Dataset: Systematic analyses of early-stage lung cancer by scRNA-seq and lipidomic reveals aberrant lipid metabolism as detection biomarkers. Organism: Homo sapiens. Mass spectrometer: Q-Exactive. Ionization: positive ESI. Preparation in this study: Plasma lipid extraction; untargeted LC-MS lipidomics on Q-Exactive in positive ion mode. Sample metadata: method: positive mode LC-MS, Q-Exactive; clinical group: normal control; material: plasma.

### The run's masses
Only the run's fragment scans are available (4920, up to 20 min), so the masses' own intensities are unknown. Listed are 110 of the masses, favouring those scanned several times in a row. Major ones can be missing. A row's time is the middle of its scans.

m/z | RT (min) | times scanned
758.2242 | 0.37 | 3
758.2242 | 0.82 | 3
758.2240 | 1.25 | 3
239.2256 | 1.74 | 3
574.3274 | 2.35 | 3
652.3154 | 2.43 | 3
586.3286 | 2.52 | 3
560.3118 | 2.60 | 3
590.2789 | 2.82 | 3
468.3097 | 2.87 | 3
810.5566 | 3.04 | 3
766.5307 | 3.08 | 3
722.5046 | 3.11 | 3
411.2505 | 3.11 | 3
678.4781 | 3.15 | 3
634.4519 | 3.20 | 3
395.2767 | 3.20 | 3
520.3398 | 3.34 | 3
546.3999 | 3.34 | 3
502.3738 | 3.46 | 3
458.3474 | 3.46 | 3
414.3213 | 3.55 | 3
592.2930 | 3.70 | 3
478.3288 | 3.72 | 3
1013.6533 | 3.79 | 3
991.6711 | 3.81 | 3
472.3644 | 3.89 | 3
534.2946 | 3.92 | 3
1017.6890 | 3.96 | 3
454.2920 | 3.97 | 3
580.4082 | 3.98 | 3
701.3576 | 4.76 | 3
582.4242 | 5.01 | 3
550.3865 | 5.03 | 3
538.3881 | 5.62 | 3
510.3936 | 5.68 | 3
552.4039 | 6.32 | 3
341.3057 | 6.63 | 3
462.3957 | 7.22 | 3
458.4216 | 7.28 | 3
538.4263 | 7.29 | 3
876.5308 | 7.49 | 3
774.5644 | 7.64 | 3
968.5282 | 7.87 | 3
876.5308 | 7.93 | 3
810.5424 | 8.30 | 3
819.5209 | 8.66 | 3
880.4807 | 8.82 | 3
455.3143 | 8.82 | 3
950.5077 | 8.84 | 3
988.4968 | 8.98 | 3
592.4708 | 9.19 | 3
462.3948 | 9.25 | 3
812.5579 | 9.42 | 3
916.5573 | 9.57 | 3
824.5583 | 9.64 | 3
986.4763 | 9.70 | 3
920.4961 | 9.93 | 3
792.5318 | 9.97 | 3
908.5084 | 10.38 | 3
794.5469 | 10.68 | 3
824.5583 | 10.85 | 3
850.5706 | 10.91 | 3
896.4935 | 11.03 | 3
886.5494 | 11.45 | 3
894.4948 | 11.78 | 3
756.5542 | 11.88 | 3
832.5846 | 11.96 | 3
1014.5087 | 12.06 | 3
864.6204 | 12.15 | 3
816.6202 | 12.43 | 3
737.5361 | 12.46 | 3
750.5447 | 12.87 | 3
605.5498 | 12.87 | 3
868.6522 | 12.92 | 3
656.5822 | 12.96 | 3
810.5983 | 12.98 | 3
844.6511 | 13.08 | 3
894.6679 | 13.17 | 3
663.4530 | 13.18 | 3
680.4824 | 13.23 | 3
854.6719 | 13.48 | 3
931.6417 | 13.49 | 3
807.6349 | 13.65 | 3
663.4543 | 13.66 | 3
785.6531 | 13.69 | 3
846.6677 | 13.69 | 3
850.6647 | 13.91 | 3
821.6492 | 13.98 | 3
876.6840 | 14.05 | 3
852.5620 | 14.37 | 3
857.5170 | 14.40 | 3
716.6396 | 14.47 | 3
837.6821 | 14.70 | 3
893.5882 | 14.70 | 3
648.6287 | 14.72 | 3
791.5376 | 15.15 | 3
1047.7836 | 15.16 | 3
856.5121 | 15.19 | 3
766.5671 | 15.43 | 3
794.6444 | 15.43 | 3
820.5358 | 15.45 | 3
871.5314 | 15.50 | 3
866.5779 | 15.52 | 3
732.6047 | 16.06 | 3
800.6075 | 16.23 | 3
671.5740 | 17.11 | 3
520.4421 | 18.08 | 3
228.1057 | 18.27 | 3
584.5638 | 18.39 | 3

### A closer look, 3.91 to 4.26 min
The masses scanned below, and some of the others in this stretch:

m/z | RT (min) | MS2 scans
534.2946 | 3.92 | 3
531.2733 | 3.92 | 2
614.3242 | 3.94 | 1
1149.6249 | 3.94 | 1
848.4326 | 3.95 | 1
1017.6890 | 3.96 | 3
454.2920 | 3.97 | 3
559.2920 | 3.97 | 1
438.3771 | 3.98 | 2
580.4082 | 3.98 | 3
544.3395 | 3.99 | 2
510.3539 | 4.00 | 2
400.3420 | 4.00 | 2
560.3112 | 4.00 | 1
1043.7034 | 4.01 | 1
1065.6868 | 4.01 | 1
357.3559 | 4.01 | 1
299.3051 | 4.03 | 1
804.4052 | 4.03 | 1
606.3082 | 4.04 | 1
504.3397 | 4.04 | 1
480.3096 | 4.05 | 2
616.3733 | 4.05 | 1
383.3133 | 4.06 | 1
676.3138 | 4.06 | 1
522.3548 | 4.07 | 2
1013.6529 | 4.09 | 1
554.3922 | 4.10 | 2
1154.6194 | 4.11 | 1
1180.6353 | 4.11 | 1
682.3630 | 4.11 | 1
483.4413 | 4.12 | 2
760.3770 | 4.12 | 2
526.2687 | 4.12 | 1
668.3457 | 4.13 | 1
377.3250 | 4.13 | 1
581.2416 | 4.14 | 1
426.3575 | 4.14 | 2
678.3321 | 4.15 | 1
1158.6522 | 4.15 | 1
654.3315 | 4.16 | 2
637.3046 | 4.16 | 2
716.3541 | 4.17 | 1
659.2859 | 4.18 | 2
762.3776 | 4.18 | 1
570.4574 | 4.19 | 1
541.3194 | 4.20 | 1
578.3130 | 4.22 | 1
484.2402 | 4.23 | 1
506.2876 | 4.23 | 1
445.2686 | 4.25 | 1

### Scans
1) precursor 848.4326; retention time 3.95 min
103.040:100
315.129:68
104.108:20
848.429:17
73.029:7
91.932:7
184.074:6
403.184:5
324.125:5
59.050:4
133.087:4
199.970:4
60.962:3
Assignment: Low-mass fragments fit 104.108 C5H14NO+, 103.040 C4H7O3+, 73.029 C3H5O2+. Formula: undetermined. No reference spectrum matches.

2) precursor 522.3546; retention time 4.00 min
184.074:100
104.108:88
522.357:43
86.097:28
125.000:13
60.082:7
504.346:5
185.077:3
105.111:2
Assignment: Level 3: LPC 18:1 | C26H52NO7P | [M+H]+.
Fragment ions: 60.082: C3H10N+; 86.097: C5H12N+; 104.108: C5H14NO+; 125.000: C2H6O4P+; 504.346: C26H51NO6P+; 522.357: C26H53NO7P+ (precursor)

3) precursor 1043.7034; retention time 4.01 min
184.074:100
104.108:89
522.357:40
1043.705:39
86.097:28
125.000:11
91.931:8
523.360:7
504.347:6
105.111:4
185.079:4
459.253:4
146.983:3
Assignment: Elutes with scan 2, and the two masses fit one molecule, C26H52NO7P, as [M+H]+ there and [2M+H]+ here. So this ion is probably C52H105N2O14P2+.
Fragment ions: 86.097: C5H12N+; 104.108: C5H14NO+; 1043.705: C52H105N2O14P2+ (precursor)

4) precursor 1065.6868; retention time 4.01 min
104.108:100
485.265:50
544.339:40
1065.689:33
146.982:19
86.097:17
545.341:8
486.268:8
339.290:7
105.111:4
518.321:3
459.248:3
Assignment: Appears at about the same time as scan 2, and the two masses fit one molecule, C26H52NO7P, as [M+H]+ there and [2M+Na]+ here. The ion is then C52H104N2NaO14P2+.
Fragment ions: 86.097: C5H12N+; 104.108: C5H14NO+; 1065.689: C52H104N2NaO14P2+ (precursor)

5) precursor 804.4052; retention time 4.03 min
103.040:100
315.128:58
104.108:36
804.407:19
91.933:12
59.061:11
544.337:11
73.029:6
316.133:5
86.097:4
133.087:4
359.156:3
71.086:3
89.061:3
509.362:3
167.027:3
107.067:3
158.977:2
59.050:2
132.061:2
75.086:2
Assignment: Low-mass fragments fit 104.108 C5H14NO+, 103.040 C4H7O3+, 73.029 C3H5O2+, 59.061 C2H7N2+. Formula: undetermined. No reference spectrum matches.

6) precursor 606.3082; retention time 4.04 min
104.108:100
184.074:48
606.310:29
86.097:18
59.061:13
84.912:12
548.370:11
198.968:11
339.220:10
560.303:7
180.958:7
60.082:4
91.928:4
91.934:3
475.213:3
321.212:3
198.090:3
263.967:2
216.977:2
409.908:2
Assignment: Low-mass fragments fit 104.108 C5H14NO+, 86.097 C5H12N+, 59.061 C2H7N2+. Formula: undetermined. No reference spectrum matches.

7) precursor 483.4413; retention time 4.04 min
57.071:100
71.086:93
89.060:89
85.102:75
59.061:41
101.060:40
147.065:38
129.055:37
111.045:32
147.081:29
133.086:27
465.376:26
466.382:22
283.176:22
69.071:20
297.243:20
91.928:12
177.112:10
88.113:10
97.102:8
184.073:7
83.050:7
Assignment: Likely formula C30H58O4 ([M+H]+, ion C30H59O4+). (p = 0.76).
Fragment ions: 57.071: C4H9+; 69.071: C5H9+; 71.086: C5H11+; 83.050: C5H7O+; 85.102: C6H13+; 97.102: C7H13+; 101.060: C5H9O2+; 111.045: C6H7O2+; 129.055: C6H9O3+; 147.065: C6H11O4+; 147.081: C10H11O+; 297.243: C18H33O3+
Structure candidates for C30H58O4 [M+H]+, most likely first: bis(10-methylundecyl) hexanedioate, CC(C)CCCCCCCCCOC(=O)CCCCC(=O)OCCCCCCCCCC(C)C, p=0.07; didodecyl hexanedioate, CCCCCCCCCCCCOC(=O)CCCCC(=O)OCCCCCCCCCCCC, p=0.04; other, p=0.89

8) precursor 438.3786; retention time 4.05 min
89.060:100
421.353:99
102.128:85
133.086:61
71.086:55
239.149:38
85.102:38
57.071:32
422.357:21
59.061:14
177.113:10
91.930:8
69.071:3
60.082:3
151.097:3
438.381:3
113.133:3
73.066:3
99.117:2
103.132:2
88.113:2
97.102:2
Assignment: Best ion formula, uncertain: C23H52NO6+. (p = 0.77).
Fragment ions: 57.071: C4H9+; 71.086: C5H11+; 85.102: C6H13+; 239.149: C10H23O6+; 421.353: C23H49O6+; 438.381: C23H52NO6+ (precursor)

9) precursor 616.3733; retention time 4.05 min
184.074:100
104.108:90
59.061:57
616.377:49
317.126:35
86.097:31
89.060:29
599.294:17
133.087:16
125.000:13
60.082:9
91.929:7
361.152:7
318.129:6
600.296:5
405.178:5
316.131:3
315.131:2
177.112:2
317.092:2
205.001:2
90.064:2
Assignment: Low-mass fragments fit 104.108 C5H14NO+, 89.060 C4H9O2+, 86.097 C5H12N+, 60.082 C3H10N+, 59.061 C2H7N2+. Formula: undetermined. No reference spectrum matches.

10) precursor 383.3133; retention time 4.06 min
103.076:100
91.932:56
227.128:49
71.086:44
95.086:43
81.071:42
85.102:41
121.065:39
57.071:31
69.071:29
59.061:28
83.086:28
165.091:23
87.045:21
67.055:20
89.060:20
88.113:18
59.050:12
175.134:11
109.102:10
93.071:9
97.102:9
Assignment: Best ion formula, uncertain: C23H43O4+. This ion alone may not settle the call. (p = 0.61).
Fragment ions: 57.071: C4H9+; 59.050: C3H7O+; 67.055: C5H7+; 69.071: C5H9+; 71.086: C5H11+; 81.071: C6H9+; 83.086: C6H11+; 85.102: C6H13+; 87.045: C4H7O2+; 93.071: C7H9+; 95.086: C7H11+; 97.102: C7H13+; 103.076: C5H11O2+; 109.102: C8H13+; 121.065: C8H9O+; 165.091: C10H13O2+; 175.134: C9H19O3+; 227.128: C12H19O4+

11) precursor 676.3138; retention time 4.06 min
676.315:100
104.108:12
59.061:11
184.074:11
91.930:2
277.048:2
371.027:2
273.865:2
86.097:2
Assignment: Best ion formula, uncertain: C33H53NNaO8P2+. This ion alone may not settle the call. (p = 0.78).
Fragment ions: 86.097: C5H12N+; 104.108: C5H14NO+; 676.315: C33H53NNaO8P2+ (precursor)

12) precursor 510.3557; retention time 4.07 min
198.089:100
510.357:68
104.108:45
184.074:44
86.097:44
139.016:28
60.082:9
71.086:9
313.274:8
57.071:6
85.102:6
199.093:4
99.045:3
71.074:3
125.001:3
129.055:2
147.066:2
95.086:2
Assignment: Lipid: LPC 17:0 (C25H52NO7P, [M+H]+).
Fragment ions: 57.071: C4H9+; 60.082: C3H10N+; 71.086: C5H11+; 85.102: C6H13+; 86.097: C5H12N+; 104.108: C5H14NO+; 139.016: C3H8O4P+; 198.089: C6H17NO4P+; 313.274: C19H37O3+; 510.357: C25H53NO7P+ (precursor)

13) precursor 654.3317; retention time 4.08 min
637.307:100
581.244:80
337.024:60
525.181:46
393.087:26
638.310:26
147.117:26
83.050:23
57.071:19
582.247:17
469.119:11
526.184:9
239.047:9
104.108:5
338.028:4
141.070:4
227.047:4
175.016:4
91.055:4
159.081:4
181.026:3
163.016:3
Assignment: Best ion formula, uncertain: C33H54NO8P2+. (p = 0.79).
Fragment ions: 57.071: C4H9+; 83.050: C5H7O+; 141.070: C11H9+; 147.117: C11H15+; 393.087: C15H23O8P2+; 469.119: C21H27O8P2+; 525.181: C25H35O8P2+; 581.244: C29H43O8P2+; 637.307: C33H51O8P2+
Structure candidates for C33H50O8P2 [M+NH4]+, most likely first: CC(C)(C)c1ccc(OP2(=O)OCC3(CO2)COP(=O)(Oc2ccc(C(C)(C)C)cc2C(C)(C)C)OC3)c(C(C)(C)C)c1, p=0.51; other, p=0.49

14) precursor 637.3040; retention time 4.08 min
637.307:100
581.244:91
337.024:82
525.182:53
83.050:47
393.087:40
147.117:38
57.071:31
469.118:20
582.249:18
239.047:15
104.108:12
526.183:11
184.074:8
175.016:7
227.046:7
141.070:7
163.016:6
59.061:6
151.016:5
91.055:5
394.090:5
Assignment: Best ion formula, uncertain: C33H51O8P2+. (p = 0.66).
Fragment ions: 57.071: C4H9+; 83.050: C5H7O+; 91.055: C7H7+; 141.070: C11H9+; 147.117: C11H15+; 151.016: C4H8O4P+; 163.016: C5H8O4P+; 175.016: C6H8O4P+; 393.087: C15H23O8P2+; 469.118: C21H27O8P2+; 525.182: C25H35O8P2+; 581.244: C29H43O8P2+; 637.307: C33H51O8P2+ (precursor)

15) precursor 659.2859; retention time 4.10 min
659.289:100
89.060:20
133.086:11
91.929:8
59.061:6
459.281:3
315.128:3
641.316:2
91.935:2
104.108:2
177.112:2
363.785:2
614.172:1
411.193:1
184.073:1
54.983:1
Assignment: Tentatively CC(C)(C)c1ccc(OP2(=O)OCC3(CO2)COP(=O)(Oc2ccc(C(C)(C)C)cc2C(C)(C)C)OC3)c(C(C)(C)C)c1 (C33H50O8P2, [M+Na]+). This ion alone may not settle the call. (p = 0.60)

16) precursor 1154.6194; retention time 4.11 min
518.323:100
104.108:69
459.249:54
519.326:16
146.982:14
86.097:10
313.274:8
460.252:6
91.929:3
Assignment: Low-mass fragments fit 104.108 C5H14NO+, 86.097 C5H12N+. Formula: undetermined. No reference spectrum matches.

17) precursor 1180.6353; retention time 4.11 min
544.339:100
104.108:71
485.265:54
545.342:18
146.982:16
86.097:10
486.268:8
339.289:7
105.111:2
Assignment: Low-mass fragments fit 104.108 C5H14NO+, 86.097 C5H12N+. Formula: undetermined. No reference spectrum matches.

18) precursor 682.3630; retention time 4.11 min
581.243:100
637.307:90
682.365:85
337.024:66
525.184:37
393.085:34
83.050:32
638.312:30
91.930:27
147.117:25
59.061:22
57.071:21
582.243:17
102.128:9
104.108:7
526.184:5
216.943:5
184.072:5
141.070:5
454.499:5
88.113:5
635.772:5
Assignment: Neutral losses: C2H7N to 637.307. Low-mass fragments fit 104.108 C5H14NO+, 102.128 C6H16N+, 59.061 C2H7N2+, 57.071 C4H9+. Formula: undetermined. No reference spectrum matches.

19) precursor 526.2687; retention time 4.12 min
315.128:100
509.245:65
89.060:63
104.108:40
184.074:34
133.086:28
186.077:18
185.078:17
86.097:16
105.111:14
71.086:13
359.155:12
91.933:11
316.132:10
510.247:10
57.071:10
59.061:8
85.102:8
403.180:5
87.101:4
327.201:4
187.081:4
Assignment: Neutral losses: NH3 to 509.245. Low-mass fragments fit 104.108 C5H14NO+, 89.060 C4H9O2+, 86.097 C5H12N+, 85.102 C6H13+, 71.086 C5H11+, 59.061 C2H7N2+, 57.071 C4H9+. Formula: undetermined. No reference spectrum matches.

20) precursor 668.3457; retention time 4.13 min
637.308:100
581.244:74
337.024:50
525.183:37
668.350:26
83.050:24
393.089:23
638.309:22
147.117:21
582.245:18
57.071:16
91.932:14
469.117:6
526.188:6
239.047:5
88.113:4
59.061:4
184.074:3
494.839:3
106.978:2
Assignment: Neutral losses: CH5N to 637.308. Low-mass fragments fit 57.071 C4H9+. Formula: undetermined. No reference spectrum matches.

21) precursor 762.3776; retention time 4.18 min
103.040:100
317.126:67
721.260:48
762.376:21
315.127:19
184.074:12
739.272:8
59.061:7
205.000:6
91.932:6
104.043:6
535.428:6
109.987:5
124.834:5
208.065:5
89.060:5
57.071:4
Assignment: Low-mass fragments fit 103.040 C4H7O3+, 59.061 C2H7N2+. Formula: undetermined. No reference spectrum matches.

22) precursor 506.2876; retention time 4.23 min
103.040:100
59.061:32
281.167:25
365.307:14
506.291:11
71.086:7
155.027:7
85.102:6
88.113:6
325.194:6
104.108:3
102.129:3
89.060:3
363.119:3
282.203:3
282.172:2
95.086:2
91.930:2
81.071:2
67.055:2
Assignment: Likely formula C25H41ClO7 ([M+NH4]+, ion C25H45ClNO7+). (p = 0.90).
Fragment ions: 71.086: C5H11+; 85.102: C6H13+; 103.040: C4H7O3+; 155.027: C8H8ClO+; 281.167: C17H26ClO+; 325.194: C19H30ClO2+; 365.307: C23H41O3+; 506.291: C25H45ClNO7+ (precursor)
Structure candidates for C25H41ClO7 [M+NH4]+, most likely first: CCCCCCCCCc1ccc(OCCOCCOCCOCCOCC(=O)O)c(Cl)c1 (in silico), p=0.13; other, p=0.87

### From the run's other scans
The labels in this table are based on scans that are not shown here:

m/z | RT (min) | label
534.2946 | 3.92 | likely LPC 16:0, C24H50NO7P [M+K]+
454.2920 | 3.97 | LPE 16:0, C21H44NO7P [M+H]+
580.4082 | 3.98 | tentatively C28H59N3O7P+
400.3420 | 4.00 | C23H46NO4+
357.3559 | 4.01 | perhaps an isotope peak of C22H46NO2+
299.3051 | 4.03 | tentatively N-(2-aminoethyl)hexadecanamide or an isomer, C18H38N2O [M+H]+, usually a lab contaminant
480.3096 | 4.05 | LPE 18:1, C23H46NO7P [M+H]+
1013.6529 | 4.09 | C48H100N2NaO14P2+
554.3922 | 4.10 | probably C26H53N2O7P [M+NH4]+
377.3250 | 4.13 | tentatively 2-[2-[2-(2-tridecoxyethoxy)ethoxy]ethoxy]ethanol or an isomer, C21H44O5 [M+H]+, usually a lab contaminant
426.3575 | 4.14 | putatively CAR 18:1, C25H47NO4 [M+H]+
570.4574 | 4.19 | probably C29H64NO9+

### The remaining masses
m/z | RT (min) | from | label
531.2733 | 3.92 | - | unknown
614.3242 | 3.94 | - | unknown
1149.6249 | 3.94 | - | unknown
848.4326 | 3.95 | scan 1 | unknown
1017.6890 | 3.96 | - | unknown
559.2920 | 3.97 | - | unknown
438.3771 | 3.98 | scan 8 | tentatively C23H52NO6+
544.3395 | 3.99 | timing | probably [M+Na]+ of the molecule that gives 522.3548 (LPC 18:1)
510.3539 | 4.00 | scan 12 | LPC 17:0, C25H52NO7P [M+H]+
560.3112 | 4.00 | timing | probably [M+K]+ of the molecule that gives 522.3548 (LPC 18:1)
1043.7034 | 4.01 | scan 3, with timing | probably [2M+H]+ of the molecule that gives 522.3548 (LPC 18:1)
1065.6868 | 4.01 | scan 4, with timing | probably [2M+Na]+ of the molecule that gives 522.3548 (LPC 18:1)
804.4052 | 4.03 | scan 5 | unknown
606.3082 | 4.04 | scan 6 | unknown
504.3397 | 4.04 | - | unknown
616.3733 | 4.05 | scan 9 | unknown
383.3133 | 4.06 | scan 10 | tentatively C23H43O4+
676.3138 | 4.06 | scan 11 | tentatively C33H53NNaO8P2+
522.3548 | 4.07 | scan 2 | LPC 18:1, C26H52NO7P [M+H]+
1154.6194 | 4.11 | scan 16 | unknown
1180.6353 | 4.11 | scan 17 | unknown
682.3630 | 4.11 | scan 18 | unknown
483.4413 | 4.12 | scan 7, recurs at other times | probably C30H58O4 [M+H]+ (perhaps background, or a peak's tail)
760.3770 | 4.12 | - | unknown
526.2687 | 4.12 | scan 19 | unknown
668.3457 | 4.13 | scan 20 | unknown
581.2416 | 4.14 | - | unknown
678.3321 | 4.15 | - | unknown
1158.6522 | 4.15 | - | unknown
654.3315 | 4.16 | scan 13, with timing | probably [M+NH4]+ of the molecule that gives 659.2859 (C33H50O8P2), usually a lab contaminant
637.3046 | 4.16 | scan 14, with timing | probably [M+H]+ of the molecule that gives 659.2859 (C33H50O8P2), usually a lab contaminant
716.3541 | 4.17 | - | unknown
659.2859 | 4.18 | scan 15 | tentatively CC(C)(C)c1ccc(OP2(=O)OCC3(CO2)COP(=O)(Oc2ccc(C(C)(C)C)cc2C(C)(C)C)OC3)c(C(C)(C)C)c1, C33H50O8P2 [M+Na]+, usually a lab contaminant
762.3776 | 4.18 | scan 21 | unknown
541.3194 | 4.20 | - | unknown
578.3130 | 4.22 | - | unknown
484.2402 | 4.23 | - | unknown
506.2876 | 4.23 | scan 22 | probably C25H41ClO7 [M+NH4]+
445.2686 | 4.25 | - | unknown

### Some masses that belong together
- At 4.07 min, 5 masses probably come from one molecule, LPC 18:1 (C26H52NO7P): 522.3548 [M+H]+, 544.3395 [M+Na]+, 560.3112 [M+K]+, 1043.7034 [2M+H]+ and 1065.6868 [2M+Na]+.
- At 4.18 min, 3 masses probably come from one molecule, tentatively CC(C)(C)c1ccc(OP2(=O)OCC3(CO2)COP(=O)(Oc2ccc(C(C)(C)C)cc2C(C)(C)C)OC3)c(C(C)(C)C)c1 (C33H50O8P2), usually a lab contaminant: 659.2859 [M+Na]+, 637.3046 [M+H]+ and 654.3315 [M+NH4]+.